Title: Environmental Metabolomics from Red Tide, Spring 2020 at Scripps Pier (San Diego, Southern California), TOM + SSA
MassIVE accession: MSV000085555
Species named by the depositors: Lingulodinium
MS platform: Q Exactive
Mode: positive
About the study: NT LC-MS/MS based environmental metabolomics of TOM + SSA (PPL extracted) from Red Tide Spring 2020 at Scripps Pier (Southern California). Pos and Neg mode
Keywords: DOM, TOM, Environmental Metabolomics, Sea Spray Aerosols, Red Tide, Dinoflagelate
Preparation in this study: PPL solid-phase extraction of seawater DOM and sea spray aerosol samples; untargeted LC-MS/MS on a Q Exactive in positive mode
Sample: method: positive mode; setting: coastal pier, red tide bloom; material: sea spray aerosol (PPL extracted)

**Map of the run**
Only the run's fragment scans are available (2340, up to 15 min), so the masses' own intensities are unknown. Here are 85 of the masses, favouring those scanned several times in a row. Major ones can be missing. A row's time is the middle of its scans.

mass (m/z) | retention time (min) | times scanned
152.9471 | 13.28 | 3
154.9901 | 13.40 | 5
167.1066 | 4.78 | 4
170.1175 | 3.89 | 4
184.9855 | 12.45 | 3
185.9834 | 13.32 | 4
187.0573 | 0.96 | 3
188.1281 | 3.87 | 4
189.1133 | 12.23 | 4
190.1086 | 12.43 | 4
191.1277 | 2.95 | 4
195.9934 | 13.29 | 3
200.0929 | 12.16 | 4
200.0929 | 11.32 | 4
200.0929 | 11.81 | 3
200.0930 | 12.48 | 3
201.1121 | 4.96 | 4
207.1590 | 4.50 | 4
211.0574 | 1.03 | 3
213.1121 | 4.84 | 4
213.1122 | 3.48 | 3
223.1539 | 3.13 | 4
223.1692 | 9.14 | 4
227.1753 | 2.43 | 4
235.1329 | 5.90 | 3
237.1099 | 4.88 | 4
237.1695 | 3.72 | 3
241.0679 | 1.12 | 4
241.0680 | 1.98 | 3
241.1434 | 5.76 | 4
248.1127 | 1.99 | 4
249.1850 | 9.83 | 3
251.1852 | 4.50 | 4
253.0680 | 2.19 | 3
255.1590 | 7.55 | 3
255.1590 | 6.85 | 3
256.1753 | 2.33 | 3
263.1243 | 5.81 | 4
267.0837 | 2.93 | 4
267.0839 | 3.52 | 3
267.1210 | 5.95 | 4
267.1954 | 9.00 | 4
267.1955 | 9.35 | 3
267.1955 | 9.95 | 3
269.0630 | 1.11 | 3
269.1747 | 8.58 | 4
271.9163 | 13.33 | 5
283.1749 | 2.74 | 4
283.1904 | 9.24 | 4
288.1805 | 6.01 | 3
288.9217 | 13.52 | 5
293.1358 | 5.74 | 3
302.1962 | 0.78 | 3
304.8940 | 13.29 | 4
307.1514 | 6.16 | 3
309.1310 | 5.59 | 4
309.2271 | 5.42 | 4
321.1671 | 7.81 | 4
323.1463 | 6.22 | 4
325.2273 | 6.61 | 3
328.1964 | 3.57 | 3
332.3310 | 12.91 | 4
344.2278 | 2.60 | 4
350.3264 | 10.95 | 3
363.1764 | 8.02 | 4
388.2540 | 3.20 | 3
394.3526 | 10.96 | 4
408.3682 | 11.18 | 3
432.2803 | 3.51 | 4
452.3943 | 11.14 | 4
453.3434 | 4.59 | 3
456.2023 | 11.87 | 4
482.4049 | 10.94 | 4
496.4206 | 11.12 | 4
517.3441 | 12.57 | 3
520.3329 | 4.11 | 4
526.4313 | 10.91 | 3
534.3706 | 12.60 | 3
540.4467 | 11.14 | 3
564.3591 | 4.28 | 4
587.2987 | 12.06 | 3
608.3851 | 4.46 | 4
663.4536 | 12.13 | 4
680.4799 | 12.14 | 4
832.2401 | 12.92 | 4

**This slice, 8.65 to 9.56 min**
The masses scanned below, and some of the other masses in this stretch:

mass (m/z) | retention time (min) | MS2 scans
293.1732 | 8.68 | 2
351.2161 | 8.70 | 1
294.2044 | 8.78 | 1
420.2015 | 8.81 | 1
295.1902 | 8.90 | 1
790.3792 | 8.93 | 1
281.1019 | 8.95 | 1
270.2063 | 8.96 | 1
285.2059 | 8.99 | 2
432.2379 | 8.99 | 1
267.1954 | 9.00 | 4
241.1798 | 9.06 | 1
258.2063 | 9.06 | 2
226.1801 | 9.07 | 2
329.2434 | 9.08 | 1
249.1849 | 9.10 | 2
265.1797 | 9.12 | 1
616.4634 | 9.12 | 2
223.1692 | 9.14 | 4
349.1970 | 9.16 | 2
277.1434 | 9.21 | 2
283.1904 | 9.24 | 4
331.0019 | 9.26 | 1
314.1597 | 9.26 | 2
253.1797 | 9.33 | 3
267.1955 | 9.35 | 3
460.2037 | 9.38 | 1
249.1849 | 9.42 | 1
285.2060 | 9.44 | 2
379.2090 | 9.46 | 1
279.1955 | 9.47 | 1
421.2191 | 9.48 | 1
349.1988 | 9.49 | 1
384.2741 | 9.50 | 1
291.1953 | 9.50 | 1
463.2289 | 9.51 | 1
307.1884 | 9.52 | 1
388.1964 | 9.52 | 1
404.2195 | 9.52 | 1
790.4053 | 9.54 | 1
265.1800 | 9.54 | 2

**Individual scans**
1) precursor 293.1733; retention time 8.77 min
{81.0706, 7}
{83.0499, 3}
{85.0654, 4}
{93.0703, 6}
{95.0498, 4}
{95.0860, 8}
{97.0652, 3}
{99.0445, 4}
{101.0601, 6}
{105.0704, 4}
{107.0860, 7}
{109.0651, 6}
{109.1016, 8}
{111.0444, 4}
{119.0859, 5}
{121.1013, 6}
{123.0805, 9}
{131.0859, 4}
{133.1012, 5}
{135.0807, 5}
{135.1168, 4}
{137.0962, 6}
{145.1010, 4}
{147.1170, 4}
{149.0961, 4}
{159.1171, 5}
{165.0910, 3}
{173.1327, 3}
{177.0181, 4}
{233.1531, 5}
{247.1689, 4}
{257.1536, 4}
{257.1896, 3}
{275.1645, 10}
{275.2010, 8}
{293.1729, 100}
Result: Precursor loses H2O to 275.1645, CH2O2 to 247.1689, C2H4O2 to 233.1531, C6H10O4 to 147.1170. Fragments: 109.1016 C8H13+, 107.0860 C8H11+, 95.0860 C7H11+, 81.0706 C6H9+. Likely formula C15H26O4 ([M+Na]+, ion C15H26NaO4+).

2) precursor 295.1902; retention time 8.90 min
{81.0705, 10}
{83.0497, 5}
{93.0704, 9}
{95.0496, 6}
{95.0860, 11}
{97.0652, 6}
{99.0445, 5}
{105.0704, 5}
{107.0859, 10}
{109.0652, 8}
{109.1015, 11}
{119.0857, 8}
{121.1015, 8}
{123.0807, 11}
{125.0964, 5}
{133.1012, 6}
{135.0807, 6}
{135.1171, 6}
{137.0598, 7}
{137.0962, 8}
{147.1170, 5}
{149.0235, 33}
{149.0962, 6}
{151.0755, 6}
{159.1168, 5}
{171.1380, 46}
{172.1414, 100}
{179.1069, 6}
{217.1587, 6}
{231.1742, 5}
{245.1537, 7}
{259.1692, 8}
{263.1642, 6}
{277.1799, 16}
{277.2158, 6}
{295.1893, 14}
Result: Precursor loses H2O to 277.1799. Assigned product ions: 277.1799 C17H25O3+, 171.1380 C10H19O2+, 149.0235 C8H5O3+, 95.0860 C7H11+. The ion is C17H27O4+.

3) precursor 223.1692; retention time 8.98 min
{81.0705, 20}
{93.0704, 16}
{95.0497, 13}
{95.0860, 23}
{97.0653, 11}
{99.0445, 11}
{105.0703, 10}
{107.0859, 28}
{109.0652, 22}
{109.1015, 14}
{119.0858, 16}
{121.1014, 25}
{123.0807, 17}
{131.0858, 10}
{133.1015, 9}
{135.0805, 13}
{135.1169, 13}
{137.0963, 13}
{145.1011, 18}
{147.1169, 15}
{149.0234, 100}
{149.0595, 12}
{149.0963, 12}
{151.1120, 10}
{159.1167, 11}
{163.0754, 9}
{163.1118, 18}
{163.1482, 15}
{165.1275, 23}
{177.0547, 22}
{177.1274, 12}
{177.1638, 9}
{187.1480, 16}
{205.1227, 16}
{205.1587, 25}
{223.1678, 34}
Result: Precursor loses H2O to 205.1587, 2 H2O to 187.1480, C2H6O to 177.1274, C2H4O2 to 163.1482. Fragment formulas: 205.1587 C14H21O+, 165.1275 C11H17O+, 107.0859 C8H11+, 95.0860 C7H11+. The ion is C14H23O2+.

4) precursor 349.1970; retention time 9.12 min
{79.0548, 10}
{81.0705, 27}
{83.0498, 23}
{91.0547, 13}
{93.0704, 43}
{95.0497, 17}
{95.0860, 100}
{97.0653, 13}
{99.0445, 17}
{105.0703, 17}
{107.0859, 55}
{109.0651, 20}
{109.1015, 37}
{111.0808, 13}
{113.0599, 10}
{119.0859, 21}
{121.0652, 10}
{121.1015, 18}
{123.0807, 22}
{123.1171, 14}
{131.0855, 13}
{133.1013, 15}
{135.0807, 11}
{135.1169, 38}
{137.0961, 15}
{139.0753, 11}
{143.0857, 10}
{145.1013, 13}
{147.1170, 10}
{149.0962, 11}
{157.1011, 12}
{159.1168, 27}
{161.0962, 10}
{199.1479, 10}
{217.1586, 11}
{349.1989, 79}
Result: By mass alone: 135.1169 C10H15+, 109.1015 C8H13+, 107.0859 C8H11+, 95.0860 C7H11+, 93.0704 C7H9+.

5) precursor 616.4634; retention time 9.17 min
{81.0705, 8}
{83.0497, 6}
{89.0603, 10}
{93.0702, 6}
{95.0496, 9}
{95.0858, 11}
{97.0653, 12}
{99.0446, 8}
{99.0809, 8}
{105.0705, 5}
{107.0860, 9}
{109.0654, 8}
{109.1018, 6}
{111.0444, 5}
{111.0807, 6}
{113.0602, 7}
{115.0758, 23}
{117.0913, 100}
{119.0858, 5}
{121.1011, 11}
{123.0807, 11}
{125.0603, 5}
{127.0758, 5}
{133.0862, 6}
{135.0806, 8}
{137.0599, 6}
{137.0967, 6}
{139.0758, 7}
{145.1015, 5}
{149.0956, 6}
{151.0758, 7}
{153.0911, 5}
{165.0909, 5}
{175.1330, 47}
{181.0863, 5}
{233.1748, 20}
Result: Peaks explained: 175.1330 C9H19O3+, 117.0913 C6H13O2+, 115.0758 C6H11O2+. Tentatively PPG (10), CC(O)COC(C)COC(C)COC(C)COC(C)COC(C)COC(C)COC(C)COC(C)COC(C)CO (C30H62O11, [M+NH4]+).
Ranked candidates for C30H62O11 [M+NH4]+:
  PPG (10), CC(O)COC(C)COC(C)COC(C)COC(C)COC(C)COC(C)COC(C)COC(C)COC(C)CO 65%
  CC(O)COC(C)COC(C)COC(C)COC(C)COCC(C)OCC(C)OCC(C)OCC(C)OCC(C)O 7%
  not listed 28%

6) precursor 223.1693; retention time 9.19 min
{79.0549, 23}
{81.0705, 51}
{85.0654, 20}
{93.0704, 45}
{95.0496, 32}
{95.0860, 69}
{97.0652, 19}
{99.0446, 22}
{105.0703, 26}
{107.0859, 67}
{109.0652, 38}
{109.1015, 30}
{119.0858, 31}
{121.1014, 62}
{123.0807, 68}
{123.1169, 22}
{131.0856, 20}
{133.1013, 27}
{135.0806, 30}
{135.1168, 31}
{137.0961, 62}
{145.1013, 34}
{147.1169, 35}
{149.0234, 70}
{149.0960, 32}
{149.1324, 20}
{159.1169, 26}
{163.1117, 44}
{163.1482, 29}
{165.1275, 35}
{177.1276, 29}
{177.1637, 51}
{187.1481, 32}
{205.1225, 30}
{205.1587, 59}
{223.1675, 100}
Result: Precursor loses H2O to 205.1587, 2 H2O to 187.1481, CH2O2 to 177.1637, C2H6O to 177.1276. By mass alone: 163.1117 C11H15O+, 107.0859 C8H11+, 95.0860 C7H11+, 93.0704 C7H9+, 81.0705 C6H9+.

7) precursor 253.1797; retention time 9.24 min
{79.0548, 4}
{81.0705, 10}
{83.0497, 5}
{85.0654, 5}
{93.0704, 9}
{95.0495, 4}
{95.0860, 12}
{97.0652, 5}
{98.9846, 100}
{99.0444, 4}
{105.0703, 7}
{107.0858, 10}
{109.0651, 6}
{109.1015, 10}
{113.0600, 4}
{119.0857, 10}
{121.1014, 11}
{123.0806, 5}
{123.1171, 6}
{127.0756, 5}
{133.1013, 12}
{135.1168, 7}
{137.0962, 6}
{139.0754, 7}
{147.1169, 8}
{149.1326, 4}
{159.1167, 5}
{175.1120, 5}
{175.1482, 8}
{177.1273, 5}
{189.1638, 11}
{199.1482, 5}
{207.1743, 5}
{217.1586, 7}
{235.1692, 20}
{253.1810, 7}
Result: Precursor loses H2O to 235.1692, CH2O2 + H2O to 189.1638. Fragment formulas: 235.1692 C15H23O2+, 189.1638 C14H21+, 95.0860 C7H11+. The ion is C15H25O3+. Much of the strong signal is not assigned to this ion.

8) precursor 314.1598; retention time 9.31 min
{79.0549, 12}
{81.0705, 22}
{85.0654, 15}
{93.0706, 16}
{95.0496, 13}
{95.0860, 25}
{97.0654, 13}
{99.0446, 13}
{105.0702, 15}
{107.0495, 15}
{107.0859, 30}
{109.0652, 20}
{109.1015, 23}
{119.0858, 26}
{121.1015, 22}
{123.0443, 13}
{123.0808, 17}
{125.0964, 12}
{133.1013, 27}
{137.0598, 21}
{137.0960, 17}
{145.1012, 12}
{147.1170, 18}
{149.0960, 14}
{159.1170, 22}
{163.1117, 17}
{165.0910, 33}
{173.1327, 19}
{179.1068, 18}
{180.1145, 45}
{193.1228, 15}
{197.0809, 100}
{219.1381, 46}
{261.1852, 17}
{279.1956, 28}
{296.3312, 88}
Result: Likely formula C15H20O6 ([M+NH4]+, ion C15H24NO6+). A better scan would help confirm this.

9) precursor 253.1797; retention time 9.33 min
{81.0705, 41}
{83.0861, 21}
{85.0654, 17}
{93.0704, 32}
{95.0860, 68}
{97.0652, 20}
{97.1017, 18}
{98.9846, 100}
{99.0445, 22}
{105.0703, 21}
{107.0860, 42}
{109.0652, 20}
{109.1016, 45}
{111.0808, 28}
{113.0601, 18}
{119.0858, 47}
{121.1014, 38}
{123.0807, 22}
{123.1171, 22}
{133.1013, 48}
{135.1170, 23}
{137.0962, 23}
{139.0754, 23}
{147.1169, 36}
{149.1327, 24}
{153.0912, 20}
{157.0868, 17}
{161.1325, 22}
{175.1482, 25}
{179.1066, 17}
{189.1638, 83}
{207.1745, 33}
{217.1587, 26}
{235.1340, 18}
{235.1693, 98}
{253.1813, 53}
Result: Precursor loses H2O to 235.1693, 2 H2O to 217.1587, CH2O2 to 207.1745, CH2O2 + H2O to 189.1638. Peaks explained: 235.1693 C15H23O2+, 189.1638 C14H21+, 119.0858 C9H11+, 95.0860 C7H11+. Likely formula C15H24O3 ([M+H]+, ion C15H25O3+).

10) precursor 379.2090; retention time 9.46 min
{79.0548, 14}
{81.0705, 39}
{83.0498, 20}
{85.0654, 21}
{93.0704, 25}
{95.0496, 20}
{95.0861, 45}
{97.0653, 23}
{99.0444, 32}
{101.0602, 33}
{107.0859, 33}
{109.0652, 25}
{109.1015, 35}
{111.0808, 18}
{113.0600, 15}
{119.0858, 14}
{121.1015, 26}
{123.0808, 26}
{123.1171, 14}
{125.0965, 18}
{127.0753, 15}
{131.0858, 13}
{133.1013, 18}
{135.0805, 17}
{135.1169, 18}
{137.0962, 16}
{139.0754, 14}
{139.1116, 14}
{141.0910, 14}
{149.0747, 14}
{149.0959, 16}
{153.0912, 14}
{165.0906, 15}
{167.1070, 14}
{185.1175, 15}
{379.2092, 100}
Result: The ion is C19H32NaO6+. Another ion of the same compound would help confirm this.

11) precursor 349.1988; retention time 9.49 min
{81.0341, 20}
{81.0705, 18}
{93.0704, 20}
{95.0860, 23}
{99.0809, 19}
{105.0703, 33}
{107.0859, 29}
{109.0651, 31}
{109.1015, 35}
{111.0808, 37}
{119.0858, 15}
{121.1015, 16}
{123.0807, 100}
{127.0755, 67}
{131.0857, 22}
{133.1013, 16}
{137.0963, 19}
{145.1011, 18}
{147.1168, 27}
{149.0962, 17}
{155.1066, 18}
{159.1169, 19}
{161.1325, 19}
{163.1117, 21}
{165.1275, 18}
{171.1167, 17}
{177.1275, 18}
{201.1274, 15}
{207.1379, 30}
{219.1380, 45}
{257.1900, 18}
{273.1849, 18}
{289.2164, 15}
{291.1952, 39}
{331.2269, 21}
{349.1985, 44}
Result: Fragments: 219.1380 C14H19O2+, 127.0755 C7H11O2+. Best ion formula, uncertain: C20H29O5+.

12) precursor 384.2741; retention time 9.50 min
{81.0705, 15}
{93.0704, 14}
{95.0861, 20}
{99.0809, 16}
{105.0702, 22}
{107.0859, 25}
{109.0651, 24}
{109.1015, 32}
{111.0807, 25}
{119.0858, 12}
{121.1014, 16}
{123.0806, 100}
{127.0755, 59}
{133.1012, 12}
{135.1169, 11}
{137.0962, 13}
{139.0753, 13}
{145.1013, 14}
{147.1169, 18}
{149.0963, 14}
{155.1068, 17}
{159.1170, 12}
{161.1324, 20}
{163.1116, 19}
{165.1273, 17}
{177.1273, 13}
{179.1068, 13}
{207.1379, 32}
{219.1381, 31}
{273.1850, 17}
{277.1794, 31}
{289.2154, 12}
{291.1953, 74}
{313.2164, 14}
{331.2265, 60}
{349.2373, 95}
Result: Precursor loses H2O + NH3 to 349.2373. Likely formula C21H34O5 ([M+NH4]+, ion C21H38NO5+).

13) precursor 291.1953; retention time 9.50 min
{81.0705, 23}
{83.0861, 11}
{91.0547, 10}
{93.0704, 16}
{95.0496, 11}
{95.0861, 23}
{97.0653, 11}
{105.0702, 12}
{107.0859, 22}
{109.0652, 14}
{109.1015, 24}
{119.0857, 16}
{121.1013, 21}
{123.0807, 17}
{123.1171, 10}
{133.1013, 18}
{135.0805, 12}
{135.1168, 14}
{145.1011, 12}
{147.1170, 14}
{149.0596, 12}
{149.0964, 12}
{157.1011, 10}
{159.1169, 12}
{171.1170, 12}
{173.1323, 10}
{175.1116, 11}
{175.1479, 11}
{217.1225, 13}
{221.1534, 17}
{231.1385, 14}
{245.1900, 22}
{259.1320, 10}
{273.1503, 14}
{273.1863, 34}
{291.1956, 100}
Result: Assigned product ions: 273.1863 C18H25O2+, 109.1015 C8H13+. The ion is C18H27O3+.

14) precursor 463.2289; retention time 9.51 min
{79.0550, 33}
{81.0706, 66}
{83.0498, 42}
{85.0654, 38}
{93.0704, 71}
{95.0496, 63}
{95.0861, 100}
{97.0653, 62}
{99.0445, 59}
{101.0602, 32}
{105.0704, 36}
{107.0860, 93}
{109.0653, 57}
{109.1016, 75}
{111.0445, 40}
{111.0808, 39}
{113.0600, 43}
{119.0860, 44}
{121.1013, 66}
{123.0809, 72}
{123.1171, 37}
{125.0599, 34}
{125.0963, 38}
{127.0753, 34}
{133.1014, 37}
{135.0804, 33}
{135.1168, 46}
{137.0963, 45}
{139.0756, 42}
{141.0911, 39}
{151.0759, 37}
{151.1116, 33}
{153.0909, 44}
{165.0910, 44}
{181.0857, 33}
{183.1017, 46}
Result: By mass alone: 109.1016 C8H13+, 107.0860 C8H11+, 95.0861 C7H11+, 93.0704 C7H9+, 81.0706 C6H9+. Candidate ion formulas, none certain: C20H35N2O10+, score 0.43.

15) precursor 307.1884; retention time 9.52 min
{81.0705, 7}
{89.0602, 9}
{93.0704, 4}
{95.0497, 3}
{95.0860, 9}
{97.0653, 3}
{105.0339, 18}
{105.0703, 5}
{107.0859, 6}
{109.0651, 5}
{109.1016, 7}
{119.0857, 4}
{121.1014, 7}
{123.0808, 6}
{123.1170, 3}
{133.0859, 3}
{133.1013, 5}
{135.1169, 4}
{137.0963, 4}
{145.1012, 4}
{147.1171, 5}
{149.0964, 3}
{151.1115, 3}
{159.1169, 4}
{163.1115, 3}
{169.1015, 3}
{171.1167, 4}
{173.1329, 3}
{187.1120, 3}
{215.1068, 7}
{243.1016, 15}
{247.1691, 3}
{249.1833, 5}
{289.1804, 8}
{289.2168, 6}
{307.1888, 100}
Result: Precursor loses C2H4O2 to 247.1691. Best ion formula, uncertain: C16H28NaO4+. Another ion of the same compound would help confirm this.

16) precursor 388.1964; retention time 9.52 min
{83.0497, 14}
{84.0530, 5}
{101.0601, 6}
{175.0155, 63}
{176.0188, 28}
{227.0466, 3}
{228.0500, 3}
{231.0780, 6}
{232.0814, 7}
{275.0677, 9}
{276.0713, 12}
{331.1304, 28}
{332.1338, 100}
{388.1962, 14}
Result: Precursor loses C4H8 to 332.1338. By mass alone: 101.0601 C5H9O2+, 83.0497 C5H7O+.

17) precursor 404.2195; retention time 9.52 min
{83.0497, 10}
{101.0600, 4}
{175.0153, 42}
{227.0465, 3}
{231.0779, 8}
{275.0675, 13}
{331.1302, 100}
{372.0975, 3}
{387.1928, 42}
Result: Likely metal adduct ion.

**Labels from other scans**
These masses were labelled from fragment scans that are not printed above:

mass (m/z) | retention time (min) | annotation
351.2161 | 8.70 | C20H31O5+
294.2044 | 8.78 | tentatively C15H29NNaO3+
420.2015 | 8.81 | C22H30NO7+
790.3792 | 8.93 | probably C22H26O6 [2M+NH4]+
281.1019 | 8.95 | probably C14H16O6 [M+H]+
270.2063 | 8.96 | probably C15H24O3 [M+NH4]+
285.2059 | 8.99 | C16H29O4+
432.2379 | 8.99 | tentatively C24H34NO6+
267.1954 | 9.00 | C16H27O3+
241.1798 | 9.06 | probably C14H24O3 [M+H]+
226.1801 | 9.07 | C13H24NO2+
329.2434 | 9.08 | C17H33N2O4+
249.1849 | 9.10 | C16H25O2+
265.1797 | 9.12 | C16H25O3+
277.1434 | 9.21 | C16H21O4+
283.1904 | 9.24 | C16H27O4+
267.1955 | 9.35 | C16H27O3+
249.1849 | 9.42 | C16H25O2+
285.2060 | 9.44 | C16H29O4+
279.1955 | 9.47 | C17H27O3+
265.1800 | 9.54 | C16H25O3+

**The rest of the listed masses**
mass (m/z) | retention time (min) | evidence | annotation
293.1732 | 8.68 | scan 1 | probably C15H26O4 [M+Na]+
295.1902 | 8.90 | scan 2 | C17H27O4+
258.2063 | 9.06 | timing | probably [M+NH4]+ of the molecule that gives 241.1798 (C14H24O3)
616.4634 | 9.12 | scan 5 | tentatively PPG (10), C30H62O11 [M+NH4]+, usually a lab contaminant
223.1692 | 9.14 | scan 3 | C14H23O2+
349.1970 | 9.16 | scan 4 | no label
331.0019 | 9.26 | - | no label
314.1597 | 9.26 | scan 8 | probably C15H20O6 [M+NH4]+
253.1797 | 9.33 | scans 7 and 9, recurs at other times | probably C15H24O3 [M+H]+ (perhaps background, or a peak's tail)
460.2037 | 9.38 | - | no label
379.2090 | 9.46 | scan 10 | probably C19H32NaO6+
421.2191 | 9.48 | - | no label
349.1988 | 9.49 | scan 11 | tentatively C20H29O5+
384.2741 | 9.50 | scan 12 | probably C21H34O5 [M+NH4]+
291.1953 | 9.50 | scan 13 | C18H27O3+
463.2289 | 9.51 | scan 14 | no label
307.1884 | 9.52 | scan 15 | tentatively C16H28NaO4+
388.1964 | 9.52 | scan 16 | no label
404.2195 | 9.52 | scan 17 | probably a metal adduct ion
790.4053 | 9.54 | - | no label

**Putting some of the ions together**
- At 9.06 min, 2 masses probably come from one molecule, C14H24O3: 241.1798 [M+H]+ and 258.2063 [M+NH4]+.